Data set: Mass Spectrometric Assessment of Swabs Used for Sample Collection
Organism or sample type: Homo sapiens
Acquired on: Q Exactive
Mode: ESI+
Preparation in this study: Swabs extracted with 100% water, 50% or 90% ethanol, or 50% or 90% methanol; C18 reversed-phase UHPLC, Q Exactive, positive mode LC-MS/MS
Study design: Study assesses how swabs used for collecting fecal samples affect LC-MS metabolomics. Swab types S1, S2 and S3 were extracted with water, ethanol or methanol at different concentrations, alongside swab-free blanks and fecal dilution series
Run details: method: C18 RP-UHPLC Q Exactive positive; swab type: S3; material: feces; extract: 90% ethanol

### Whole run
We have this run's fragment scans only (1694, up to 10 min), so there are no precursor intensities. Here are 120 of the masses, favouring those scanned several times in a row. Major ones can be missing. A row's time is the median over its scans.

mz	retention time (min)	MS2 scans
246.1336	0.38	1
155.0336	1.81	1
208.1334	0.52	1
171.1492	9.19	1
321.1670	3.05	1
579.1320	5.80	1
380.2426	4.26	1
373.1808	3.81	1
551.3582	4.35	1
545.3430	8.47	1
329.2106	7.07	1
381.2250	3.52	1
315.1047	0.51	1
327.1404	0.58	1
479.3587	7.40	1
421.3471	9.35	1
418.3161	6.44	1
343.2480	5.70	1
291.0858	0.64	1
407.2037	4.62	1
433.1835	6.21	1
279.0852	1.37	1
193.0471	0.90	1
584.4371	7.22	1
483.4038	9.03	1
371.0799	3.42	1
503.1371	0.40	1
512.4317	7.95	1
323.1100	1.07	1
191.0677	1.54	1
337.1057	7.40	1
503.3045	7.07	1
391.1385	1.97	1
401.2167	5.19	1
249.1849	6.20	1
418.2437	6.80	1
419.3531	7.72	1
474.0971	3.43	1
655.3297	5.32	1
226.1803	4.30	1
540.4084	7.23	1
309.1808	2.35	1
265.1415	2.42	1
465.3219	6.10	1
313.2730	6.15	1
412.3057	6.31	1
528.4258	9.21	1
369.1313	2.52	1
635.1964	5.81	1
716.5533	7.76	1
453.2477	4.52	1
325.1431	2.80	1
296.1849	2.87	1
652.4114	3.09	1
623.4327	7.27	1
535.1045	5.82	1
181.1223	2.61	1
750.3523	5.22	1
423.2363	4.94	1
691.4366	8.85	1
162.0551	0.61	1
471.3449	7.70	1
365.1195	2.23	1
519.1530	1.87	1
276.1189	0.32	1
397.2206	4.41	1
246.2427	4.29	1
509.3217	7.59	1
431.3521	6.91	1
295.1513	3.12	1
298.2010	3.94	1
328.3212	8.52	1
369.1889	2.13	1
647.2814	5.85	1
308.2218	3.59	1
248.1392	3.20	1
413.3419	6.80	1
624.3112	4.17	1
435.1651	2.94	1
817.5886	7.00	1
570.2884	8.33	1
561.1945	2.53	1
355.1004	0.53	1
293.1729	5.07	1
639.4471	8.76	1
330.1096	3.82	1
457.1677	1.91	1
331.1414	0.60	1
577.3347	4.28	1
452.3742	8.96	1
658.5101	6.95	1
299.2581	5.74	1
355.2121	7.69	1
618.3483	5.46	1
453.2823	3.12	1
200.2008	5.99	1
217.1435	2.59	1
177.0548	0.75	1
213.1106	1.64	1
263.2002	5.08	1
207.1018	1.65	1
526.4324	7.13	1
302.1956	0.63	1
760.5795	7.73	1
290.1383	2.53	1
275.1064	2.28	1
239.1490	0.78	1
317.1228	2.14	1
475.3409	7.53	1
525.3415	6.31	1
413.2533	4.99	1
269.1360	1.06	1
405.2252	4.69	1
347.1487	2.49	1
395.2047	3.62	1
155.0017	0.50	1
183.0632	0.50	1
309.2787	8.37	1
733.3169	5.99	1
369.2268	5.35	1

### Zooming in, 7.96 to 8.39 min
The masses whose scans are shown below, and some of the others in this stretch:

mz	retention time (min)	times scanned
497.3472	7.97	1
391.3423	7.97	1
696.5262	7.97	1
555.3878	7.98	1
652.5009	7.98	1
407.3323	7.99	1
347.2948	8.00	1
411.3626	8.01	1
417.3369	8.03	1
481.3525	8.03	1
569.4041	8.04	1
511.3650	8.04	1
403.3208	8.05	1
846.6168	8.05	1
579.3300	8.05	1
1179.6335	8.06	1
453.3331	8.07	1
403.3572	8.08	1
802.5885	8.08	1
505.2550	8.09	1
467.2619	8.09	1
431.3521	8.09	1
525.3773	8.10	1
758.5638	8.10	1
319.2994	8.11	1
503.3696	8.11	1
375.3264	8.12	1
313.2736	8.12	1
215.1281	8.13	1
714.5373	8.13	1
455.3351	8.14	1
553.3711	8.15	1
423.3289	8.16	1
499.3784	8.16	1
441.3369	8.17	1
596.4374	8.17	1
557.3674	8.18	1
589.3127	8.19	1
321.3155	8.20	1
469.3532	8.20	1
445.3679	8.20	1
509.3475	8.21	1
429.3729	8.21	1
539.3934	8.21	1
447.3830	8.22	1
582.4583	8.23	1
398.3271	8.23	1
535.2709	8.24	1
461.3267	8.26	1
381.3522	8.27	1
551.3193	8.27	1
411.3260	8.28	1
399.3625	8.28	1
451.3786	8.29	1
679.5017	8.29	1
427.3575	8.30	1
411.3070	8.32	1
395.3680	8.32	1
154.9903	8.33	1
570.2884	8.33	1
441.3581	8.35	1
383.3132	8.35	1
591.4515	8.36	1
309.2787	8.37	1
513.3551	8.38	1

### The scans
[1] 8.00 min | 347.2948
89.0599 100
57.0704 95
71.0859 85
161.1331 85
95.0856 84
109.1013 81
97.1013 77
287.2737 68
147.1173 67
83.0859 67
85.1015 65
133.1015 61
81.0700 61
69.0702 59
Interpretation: Composition C23H39O2+; not identified further. (p = 0.99).
Peak assignments: m/z 57.0704 C4H9+; m/z 69.0702 C5H9+; m/z 71.0859 C5H11+; m/z 81.0700 C6H9+; m/z 83.0859 C6H11+; m/z 85.1015 C6H13+; m/z 95.0856 C7H11+; m/z 97.1013 C7H13+; m/z 109.1013 C8H13+; m/z 133.1015 C10H13+; m/z 147.1173 C11H15+; m/z 161.1331 C12H17+; m/z 287.2737 C21H35+ (C2H4O2 lost)

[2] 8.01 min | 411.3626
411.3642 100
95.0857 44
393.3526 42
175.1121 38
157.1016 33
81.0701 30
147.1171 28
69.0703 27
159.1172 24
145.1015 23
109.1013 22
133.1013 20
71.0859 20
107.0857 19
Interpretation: Composition C29H47O+; not identified further. (p = 1.00). Class: Steroids and steroid derivatives.
Peak assignments: m/z 69.0703 C5H9+; m/z 71.0859 C5H11+; m/z 81.0701 C6H9+; m/z 95.0857 C7H11+; m/z 107.0857 C8H11+; m/z 109.1013 C8H13+; m/z 133.1013 C10H13+; m/z 145.1015 C11H13+; m/z 147.1171 C11H15+; m/z 157.1016 C12H13+; m/z 159.1172 C12H15+; m/z 175.1121 C12H15O+; m/z 393.3526 C29H45+ (H2O lost); m/z 411.3642 C29H47O+ (precursor)

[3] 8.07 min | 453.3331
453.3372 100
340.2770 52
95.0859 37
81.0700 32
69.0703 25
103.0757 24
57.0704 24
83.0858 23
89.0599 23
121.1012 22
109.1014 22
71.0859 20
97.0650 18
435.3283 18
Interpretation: Composition C28H46NaO3+; not identified further. Another ion of the same compound would help confirm this. (p = 0.95).
Peak assignments: m/z 57.0704 C4H9+; m/z 69.0703 C5H9+; m/z 71.0859 C5H11+; m/z 81.0700 C6H9+; m/z 83.0858 C6H11+; m/z 95.0859 C7H11+; m/z 97.0650 C6H9O+; m/z 103.0757 C5H11O2+; m/z 109.1014 C8H13+; m/z 340.2770 C24H36O+•; m/z 453.3372 C28H46NaO3+ (precursor)

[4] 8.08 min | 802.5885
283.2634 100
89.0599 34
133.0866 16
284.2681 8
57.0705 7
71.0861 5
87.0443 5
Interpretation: [M+NH4]+ of C40H80O14; probably CCCCCCCCCCCCCCCC(=O)OCCOCCOCCOCCOCCOCCOCCOCCOCCOCCOCCOCCO or a near isomer. (p = 0.71). Class: Fatty Acyls.
Peak assignments: m/z 57.0705 C4H9+; m/z 71.0861 C5H11+; m/z 87.0443 C4H7O2+; m/z 89.0599 C4H9O2+; m/z 133.0866 C6H13O3+; m/z 283.2634 C18H35O2+

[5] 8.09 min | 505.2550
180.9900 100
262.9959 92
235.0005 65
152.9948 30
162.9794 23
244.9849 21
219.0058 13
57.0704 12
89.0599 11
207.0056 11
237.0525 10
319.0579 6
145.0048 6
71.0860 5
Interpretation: By mass alone: 89.0599 C4H9O2+, 57.0704 C4H9+. Formula candidates: C24H42O9P+, score 0.46. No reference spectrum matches.

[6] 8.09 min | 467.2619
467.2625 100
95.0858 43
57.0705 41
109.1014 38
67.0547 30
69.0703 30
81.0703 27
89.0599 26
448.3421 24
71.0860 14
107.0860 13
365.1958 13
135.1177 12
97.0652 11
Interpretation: Tentative composition C23H40NaO8+. This spectrum alone may not be enough to confirm it. (p = 0.54).
Peak assignments: m/z 57.0705 C4H9+; m/z 67.0547 C5H7+; m/z 69.0703 C5H9+; m/z 71.0860 C5H11+; m/z 81.0703 C6H9+; m/z 89.0599 C4H9O2+; m/z 95.0858 C7H11+; m/z 97.0652 C6H9O+; m/z 107.0860 C8H11+; m/z 109.1014 C8H13+; m/z 135.1177 C10H15+; m/z 365.1958 C20H29O6+; m/z 467.2625 C23H40NaO8+ (precursor)

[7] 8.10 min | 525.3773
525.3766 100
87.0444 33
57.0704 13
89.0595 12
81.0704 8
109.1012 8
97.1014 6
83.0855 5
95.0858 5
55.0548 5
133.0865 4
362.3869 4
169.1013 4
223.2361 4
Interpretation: By mass alone: 169.1013 C13H13+, 133.0865 C6H13O3+, 109.1012 C8H13+, 97.1014 C7H13+, 95.0858 C7H11+, 89.0595 C4H9O2+, 87.0444 C4H7O2+, 83.0855 C6H11+, 81.0704 C6H9+, 57.0704 C4H9+, 55.0548 C4H7+. Often a marker: 89.0595 (polyethylene glycol unit); isomers are possible. Formula candidates: C30H53O7+, score 0.38. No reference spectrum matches.

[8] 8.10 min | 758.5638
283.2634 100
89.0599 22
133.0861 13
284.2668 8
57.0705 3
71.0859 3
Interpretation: [M+NH4]+ of C38H76O13; probably CCCCCCCCCCCCCCCC(=O)OCCOCCOCCOCCOCCOCCOCCOCCOCCOCCOCCO or a near isomer. (p = 0.72).
Peak assignments: m/z 89.0599 C4H9O2+; m/z 133.0861 C6H13O3+; m/z 283.2634 C18H35O2+

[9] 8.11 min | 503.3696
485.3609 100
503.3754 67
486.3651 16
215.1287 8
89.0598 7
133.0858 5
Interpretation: Neutral losses: H2O to 485.3609. Formula candidates: C26H51N2O7+, score 0.70; C29H52NaO5+, score 0.17. Top candidate: [M+H]+ of C26H50N2O7. Assuming C26H51N2O7+: fragments: 485.3609 C26H49N2O6+, 215.1287 C11H19O4+. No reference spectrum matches.

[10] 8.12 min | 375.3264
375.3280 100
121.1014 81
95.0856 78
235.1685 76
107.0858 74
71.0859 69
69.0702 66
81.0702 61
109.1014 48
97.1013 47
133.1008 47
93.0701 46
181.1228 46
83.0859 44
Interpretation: Formula candidates: C25H43O2+, score 0.88. Assuming C25H43O2+: peaks explained: 235.1685 C15H23O2+, 181.1228 C11H17O2+, 133.1008 C10H13+, 109.1014 C8H13+, 107.0858 C8H11+, 97.1013 C7H13+, 95.0856 C7H11+, 93.0701 C7H9+, 83.0859 C6H11+, 81.0702 C6H9+, 71.0859 C5H11+, 69.0702 C5H9+. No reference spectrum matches.

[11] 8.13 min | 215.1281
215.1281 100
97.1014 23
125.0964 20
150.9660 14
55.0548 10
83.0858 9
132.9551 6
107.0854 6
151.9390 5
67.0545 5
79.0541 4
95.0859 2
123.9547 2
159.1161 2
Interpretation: Tentative composition C11H19O4+. (p = 0.51).
Peak assignments: m/z 55.0548 C4H7+; m/z 67.0545 C5H7+; m/z 79.0541 C6H7+; m/z 83.0858 C6H11+; m/z 95.0859 C7H11+; m/z 97.1014 C7H13+; m/z 107.0854 C8H11+; m/z 215.1281 C11H19O4+ (precursor)

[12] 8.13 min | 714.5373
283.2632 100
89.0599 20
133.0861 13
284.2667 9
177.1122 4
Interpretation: [M+NH4]+ of C36H72O12; probably CCCCCCCCCCCCCCCC(=O)OCCOCCOCCOCCOCCOCCOCCOCCOCCOCCO or a near isomer. (p = 0.73). Class: Fatty Acyls.
Peak assignments: m/z 89.0599 C4H9O2+; m/z 133.0861 C6H13O3+; m/z 283.2632 C18H35O2+

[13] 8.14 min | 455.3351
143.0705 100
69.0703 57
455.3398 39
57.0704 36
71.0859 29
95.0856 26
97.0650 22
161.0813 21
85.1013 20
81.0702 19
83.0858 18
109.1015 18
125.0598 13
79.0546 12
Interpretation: By mass alone: 143.0705 C7H11O3+, 125.0598 C7H9O2+, 109.1015 C8H13+, 97.0650 C6H9O+, 95.0856 C7H11+, 85.1013 C6H13+, 83.0858 C6H11+, 81.0702 C6H9+, 79.0546 C6H7+, 71.0859 C5H11+, 69.0703 C5H9+, 57.0704 C4H9+. Formula candidates: C26H47O6+, score 0.48. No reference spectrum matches.

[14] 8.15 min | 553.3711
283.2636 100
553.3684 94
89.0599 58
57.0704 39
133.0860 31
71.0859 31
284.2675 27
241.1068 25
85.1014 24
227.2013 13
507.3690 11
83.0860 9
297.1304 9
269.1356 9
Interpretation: By mass alone: 133.0860 C6H13O3+, 89.0599 C4H9O2+, 85.1014 C6H13+, 83.0860 C6H11+, 71.0859 C5H11+, 57.0704 C4H9+. Often a marker: 133.0860 (polyethylene glycol unit), 89.0599 (polyethylene glycol unit); isomers are possible. Formula: undetermined. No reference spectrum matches.

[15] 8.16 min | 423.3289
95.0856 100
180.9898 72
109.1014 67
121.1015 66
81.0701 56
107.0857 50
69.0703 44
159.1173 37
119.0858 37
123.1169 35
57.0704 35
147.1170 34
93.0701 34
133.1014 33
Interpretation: By mass alone: 159.1173 C12H15+, 147.1170 C11H15+, 133.1014 C10H13+, 123.1169 C9H15+, 119.0858 C9H11+, 109.1014 C8H13+, 107.0857 C8H11+, 95.0856 C7H11+, 93.0701 C7H9+, 81.0701 C6H9+, 69.0703 C5H9+, 57.0704 C4H9+. Formula: undetermined. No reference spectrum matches.

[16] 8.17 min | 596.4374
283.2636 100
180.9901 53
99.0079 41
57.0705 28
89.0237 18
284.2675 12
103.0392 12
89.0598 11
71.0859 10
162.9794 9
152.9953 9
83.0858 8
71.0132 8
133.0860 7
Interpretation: Tentatively CCCCCCCCCCCCCCCC(=O)OCCOCCOCCOCCOCCOCCOCC(=O)O or a related isomer (C30H58O10, [M+NH4]+). Another ion of the same compound would help confirm this. (p = 0.51).
Peak assignments: m/z 57.0705 C4H9+; m/z 71.0132 C3H3O2+; m/z 71.0859 C5H11+; m/z 83.0858 C6H11+; m/z 89.0237 C3H5O3+; m/z 89.0598 C4H9O2+; m/z 99.0079 C4H3O3+; m/z 103.0392 C4H7O3+; m/z 133.0860 C6H13O3+; m/z 283.2636 C18H35O2+

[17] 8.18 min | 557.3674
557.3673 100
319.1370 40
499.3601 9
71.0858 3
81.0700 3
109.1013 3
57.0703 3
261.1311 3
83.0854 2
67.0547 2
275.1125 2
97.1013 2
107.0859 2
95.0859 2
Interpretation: Tentatively CCCCCCCCCCCCCCCC(=O)OCCOCCOCCOCCOCCOCC(=O)O or a related isomer (C28H54O9, [M+Na]+). This scan alone may not settle the call. (p = 0.65).
Peak assignments: m/z 57.0703 C4H9+; m/z 67.0547 C5H7+; m/z 71.0858 C5H11+; m/z 81.0700 C6H9+; m/z 83.0854 C6H11+; m/z 95.0859 C7H11+; m/z 97.1013 C7H13+; m/z 107.0859 C8H11+; m/z 109.1013 C8H13+; m/z 261.1311 C10H22NaO6+; m/z 275.1125 C12H19O7+; m/z 319.1370 C12H24NaO8+; m/z 499.3601 C26H52NaO7+ (C2H2O2 lost); m/z 557.3673 C28H54NaO9+ (precursor)

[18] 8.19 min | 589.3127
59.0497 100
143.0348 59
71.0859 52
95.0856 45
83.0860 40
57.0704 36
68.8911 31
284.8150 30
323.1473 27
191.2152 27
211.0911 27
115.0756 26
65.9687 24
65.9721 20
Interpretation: By mass alone: 115.0756 C6H11O2+, 95.0856 C7H11+, 83.0860 C6H11+, 71.0859 C5H11+, 59.0497 C3H7O+, 57.0704 C4H9+. Formula candidates: C32H49N2O4S2+, score 0.10. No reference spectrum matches.

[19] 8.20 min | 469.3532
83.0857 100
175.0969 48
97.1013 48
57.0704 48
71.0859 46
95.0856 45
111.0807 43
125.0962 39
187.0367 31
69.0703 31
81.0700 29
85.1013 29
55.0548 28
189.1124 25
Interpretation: Tentative composition C27H49O6+. (p = 0.88). Class: Glycerolipids.
Peak assignments: m/z 55.0548 C4H7+; m/z 57.0704 C4H9+; m/z 69.0703 C5H9+; m/z 71.0859 C5H11+; m/z 81.0700 C6H9+; m/z 83.0857 C6H11+; m/z 85.1013 C6H13+; m/z 95.0856 C7H11+; m/z 97.1013 C7H13+; m/z 111.0807 C7H11O+; m/z 175.0969 C8H15O4+; m/z 189.1124 C9H17O4+

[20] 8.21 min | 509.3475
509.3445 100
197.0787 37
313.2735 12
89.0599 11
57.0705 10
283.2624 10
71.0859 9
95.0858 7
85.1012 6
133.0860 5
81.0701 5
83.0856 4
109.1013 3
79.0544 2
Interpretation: Likely formula C27H50O7 ([M+Na]+, ion C27H50NaO7+). (p = 0.81).
Peak assignments: m/z 57.0705 C4H9+; m/z 71.0859 C5H11+; m/z 79.0544 C6H7+; m/z 81.0701 C6H9+; m/z 83.0856 C6H11+; m/z 85.1012 C6H13+; m/z 95.0858 C7H11+; m/z 109.1013 C8H13+; m/z 197.0787 C8H14NaO4+; m/z 283.2624 C18H35O2+; m/z 313.2735 C19H37O3+; m/z 509.3445 C27H50NaO7+ (precursor)

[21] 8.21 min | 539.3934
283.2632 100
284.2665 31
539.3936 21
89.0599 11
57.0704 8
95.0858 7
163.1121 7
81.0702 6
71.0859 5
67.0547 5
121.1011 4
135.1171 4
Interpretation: Tentative composition C31H55O7+.
Peak assignments: m/z 57.0704 C4H9+; m/z 67.0547 C5H7+; m/z 71.0859 C5H11+; m/z 81.0702 C6H9+; m/z 95.0858 C7H11+; m/z 135.1171 C10H15+; m/z 163.1121 C11H15O+; m/z 283.2632 C18H35O2+; m/z 539.3936 C31H55O7+ (precursor)

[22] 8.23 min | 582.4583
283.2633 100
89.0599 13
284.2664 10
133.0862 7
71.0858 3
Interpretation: [M+NH4]+ of C30H60O9; probably CCCCCCCCCCCCCCCC(=O)OCCOCCOCCOCCOCCOCCOCCO or a near isomer. (p = 0.73). Class: Fatty Acyls.
Peak assignments: m/z 89.0599 C4H9O2+; m/z 133.0862 C6H13O3+; m/z 283.2633 C18H35O2+

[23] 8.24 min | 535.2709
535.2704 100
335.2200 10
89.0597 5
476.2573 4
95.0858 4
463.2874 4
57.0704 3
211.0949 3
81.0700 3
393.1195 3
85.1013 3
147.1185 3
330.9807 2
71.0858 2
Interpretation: By mass alone: 95.0858 C7H11+, 89.0597 C4H9O2+, 85.1013 C6H13+, 81.0700 C6H9+, 71.0858 C5H11+, 57.0704 C4H9+. Often a marker: 89.0597 (polyethylene glycol unit); isomers are possible. Formula: undetermined. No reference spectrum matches.

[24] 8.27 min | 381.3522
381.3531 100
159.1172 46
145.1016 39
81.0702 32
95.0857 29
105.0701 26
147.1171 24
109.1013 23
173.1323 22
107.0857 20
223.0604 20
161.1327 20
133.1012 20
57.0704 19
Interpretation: Likely formula C28H48O2 ([M+H-2H2O]+, ion C28H45+). (p = 0.82). Class: Steroids and steroid derivatives.
Peak assignments: m/z 57.0704 C4H9+; m/z 81.0702 C6H9+; m/z 95.0857 C7H11+; m/z 105.0701 C8H9+; m/z 107.0857 C8H11+; m/z 109.1013 C8H13+; m/z 133.1012 C10H13+; m/z 145.1016 C11H13+; m/z 147.1171 C11H15+; m/z 159.1172 C12H15+; m/z 161.1327 C12H17+; m/z 173.1323 C13H17+; m/z 381.3531 C28H45+ (precursor)

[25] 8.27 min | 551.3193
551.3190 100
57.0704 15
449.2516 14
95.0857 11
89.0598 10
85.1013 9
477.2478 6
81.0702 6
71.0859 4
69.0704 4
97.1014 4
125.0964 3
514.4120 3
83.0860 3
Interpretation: Tentative composition C28H48NaO9+. Another ion of the same compound would help confirm this. (p = 0.72).
Peak assignments: m/z 57.0704 C4H9+; m/z 69.0704 C5H9+; m/z 71.0859 C5H11+; m/z 81.0702 C6H9+; m/z 83.0860 C6H11+; m/z 85.1013 C6H13+; m/z 89.0598 C4H9O2+; m/z 95.0857 C7H11+; m/z 97.1014 C7H13+; m/z 449.2516 C23H38NaO7+; m/z 477.2478 C24H38NaO8+ (C4H10O lost); m/z 551.3190 C28H48NaO9+ (precursor)

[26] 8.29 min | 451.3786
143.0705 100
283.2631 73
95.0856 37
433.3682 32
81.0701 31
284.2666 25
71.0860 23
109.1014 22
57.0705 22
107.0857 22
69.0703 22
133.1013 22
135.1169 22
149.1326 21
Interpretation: Level 4: C28H51O4+.
Peak assignments: m/z 57.0705 C4H9+; m/z 69.0703 C5H9+; m/z 71.0860 C5H11+; m/z 81.0701 C6H9+; m/z 95.0856 C7H11+; m/z 107.0857 C8H11+; m/z 109.1014 C8H13+; m/z 133.1013 C10H13+; m/z 135.1169 C10H15+; m/z 143.0705 C7H11O3+; m/z 149.1326 C11H17+; m/z 283.2631 C18H35O2+; m/z 433.3682 C28H49O3+ (H2O lost)

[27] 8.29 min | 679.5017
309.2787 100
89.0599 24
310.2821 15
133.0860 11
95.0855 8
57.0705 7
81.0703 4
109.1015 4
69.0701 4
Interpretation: Composition C36H71O11+; not identified further. (p = 0.90). Class: Fatty Acyls.
Peak assignments: m/z 57.0705 C4H9+; m/z 81.0703 C6H9+; m/z 89.0599 C4H9O2+; m/z 95.0855 C7H11+; m/z 109.1015 C8H13+; m/z 133.0860 C6H13O3+; m/z 309.2787 C20H37O2+

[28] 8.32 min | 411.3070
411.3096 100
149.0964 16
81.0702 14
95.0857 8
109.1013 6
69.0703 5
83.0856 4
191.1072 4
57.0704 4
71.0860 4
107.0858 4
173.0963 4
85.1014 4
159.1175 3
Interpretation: Tentative composition C22H44NaO5+. Another ion of the same compound would help confirm this. (p = 0.70).
Peak assignments: m/z 57.0704 C4H9+; m/z 69.0703 C5H9+; m/z 71.0860 C5H11+; m/z 81.0702 C6H9+; m/z 83.0856 C6H11+; m/z 85.1014 C6H13+; m/z 95.0857 C7H11+; m/z 107.0858 C8H11+; m/z 109.1013 C8H13+; m/z 149.0964 C10H13O+; m/z 159.1175 C12H15+; m/z 411.3096 C22H44NaO5+ (precursor)

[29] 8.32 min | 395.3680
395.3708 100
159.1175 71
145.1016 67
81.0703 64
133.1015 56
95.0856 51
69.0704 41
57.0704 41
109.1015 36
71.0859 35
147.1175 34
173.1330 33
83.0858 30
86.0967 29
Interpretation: By mass alone: 173.1330 C13H17+, 159.1175 C12H15+, 147.1175 C11H15+, 145.1016 C11H13+, 133.1015 C10H13+, 109.1015 C8H13+, 95.0856 C7H11+, 86.0967 C5H12N+, 83.0858 C6H11+, 81.0703 C6H9+, 71.0859 C5H11+, 69.0704 C5H9+, 57.0704 C4H9+. Often a marker: 86.0967 (leucine or isoleucine immonium); isomers are possible. Formula: undetermined. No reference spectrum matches.

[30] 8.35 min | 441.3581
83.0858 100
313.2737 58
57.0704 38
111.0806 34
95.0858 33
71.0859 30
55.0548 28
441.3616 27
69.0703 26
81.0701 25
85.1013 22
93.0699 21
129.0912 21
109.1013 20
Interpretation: Ion C26H49O5+; neutral C26H48O5, RDBE 3; structure open.
Peak assignments: m/z 55.0548 C4H7+; m/z 57.0704 C4H9+; m/z 69.0703 C5H9+; m/z 71.0859 C5H11+; m/z 81.0701 C6H9+; m/z 83.0858 C6H11+; m/z 85.1013 C6H13+; m/z 93.0699 C7H9+; m/z 95.0858 C7H11+; m/z 109.1013 C8H13+; m/z 111.0806 C7H11O+; m/z 129.0912 C7H13O2+; m/z 313.2737 C19H37O3+; m/z 441.3616 C26H49O5+ (precursor)

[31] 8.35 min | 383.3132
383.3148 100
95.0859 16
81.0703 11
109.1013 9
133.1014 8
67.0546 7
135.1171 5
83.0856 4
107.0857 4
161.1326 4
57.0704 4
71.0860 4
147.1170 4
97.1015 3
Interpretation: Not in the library, but it fragments like FA 18:1;O2 offset by +68.0626 = +C5H8. 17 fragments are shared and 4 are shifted. Ion C23H43O4+, neutral C23H42O4. Treat the relationship as a lead only.
Peak assignments: m/z 57.0704 C4H9+; m/z 67.0546 C5H7+; m/z 71.0860 C5H11+; m/z 81.0703 C6H9+; m/z 83.0856 C6H11+; m/z 95.0859 C7H11+; m/z 97.1015 C7H13+; m/z 107.0857 C8H11+; m/z 109.1013 C8H13+; m/z 135.1171 C10H15+; m/z 147.1170 C11H15+; m/z 161.1326 C12H17+; m/z 383.3148 C23H43O4+ (precursor)

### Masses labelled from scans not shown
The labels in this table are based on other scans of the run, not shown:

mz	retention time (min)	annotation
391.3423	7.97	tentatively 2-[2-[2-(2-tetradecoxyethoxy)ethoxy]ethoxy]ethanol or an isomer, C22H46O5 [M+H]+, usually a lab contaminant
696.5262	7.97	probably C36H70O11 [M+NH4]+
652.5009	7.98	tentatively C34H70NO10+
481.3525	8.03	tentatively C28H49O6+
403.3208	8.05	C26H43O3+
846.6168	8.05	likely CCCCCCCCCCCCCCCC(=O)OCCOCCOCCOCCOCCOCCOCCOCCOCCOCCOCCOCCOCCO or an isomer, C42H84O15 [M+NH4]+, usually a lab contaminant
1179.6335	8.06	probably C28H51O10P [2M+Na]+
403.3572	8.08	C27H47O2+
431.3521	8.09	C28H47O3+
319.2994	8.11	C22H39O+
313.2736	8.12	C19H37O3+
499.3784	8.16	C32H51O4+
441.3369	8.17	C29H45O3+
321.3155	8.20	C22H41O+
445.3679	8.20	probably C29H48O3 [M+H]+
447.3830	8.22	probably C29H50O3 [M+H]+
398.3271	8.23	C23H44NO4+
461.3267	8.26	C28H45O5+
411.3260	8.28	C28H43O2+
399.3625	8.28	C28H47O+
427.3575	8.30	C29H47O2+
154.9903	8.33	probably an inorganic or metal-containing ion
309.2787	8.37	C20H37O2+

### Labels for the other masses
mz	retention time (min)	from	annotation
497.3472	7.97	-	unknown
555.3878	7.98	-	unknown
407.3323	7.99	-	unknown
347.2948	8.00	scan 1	C23H39O2+
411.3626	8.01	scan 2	C29H47O+
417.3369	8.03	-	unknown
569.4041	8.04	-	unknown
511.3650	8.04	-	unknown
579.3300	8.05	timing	probably [M+H]+ of the molecule that gives 1179.6335 (C28H51O10P)
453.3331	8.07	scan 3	probably C28H46NaO3+
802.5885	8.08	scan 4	likely CCCCCCCCCCCCCCCC(=O)OCCOCCOCCOCCOCCOCCOCCOCCOCCOCCOCCOCCO or an isomer, C40H80O14 [M+NH4]+, usually a lab contaminant
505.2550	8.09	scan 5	unknown
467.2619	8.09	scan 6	tentatively C23H40NaO8+
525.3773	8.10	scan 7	unknown
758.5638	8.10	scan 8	likely CCCCCCCCCCCCCCCC(=O)OCCOCCOCCOCCOCCOCCOCCOCCOCCOCCOCCO or an isomer, C38H76O13 [M+NH4]+, usually a lab contaminant
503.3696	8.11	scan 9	unknown
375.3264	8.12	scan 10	unknown
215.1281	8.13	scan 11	tentatively C11H19O4+
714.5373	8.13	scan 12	likely CCCCCCCCCCCCCCCC(=O)OCCOCCOCCOCCOCCOCCOCCOCCOCCOCCO or an isomer, C36H72O12 [M+NH4]+, usually a lab contaminant
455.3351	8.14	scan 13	unknown
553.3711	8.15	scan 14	unknown
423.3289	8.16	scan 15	unknown
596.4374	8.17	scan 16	tentatively CCCCCCCCCCCCCCCC(=O)OCCOCCOCCOCCOCCOCCOCC(=O)O or an isomer, C30H58O10 [M+NH4]+, usually a lab contaminant
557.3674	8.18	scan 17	tentatively CCCCCCCCCCCCCCCC(=O)OCCOCCOCCOCCOCCOCC(=O)O or an isomer, C28H54O9 [M+Na]+, usually a lab contaminant
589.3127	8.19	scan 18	unknown
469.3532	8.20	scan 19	tentatively C27H49O6+
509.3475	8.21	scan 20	probably C27H50O7 [M+Na]+
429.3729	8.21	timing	probably [M+H-H2O]+ of the molecule that gives 447.3830 (C29H50O3)
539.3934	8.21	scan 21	tentatively C31H55O7+
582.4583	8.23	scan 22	likely CCCCCCCCCCCCCCCC(=O)OCCOCCOCCOCCOCCOCCOCCO or an isomer, C30H60O9 [M+NH4]+, usually a lab contaminant
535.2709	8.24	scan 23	unknown
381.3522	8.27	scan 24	probably C28H48O2 [M+H-2H2O]+
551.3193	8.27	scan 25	tentatively C28H48NaO9+
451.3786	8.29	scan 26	C28H51O4+
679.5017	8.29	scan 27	C36H71O11+
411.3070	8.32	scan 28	tentatively C22H44NaO5+
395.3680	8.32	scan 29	unknown
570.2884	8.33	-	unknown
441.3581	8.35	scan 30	C26H49O5+
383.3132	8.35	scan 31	C23H43O4+
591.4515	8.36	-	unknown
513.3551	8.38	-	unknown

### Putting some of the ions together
- At 8.06 min, 2 masses probably come from one molecule, C28H51O10P: 1179.6335 [2M+Na]+ and 579.3300 [M+H]+.
- At 8.22 min, 2 masses probably come from one molecule, C29H50O3: 447.3830 [M+H]+ and 429.3729 [M+H-H2O]+.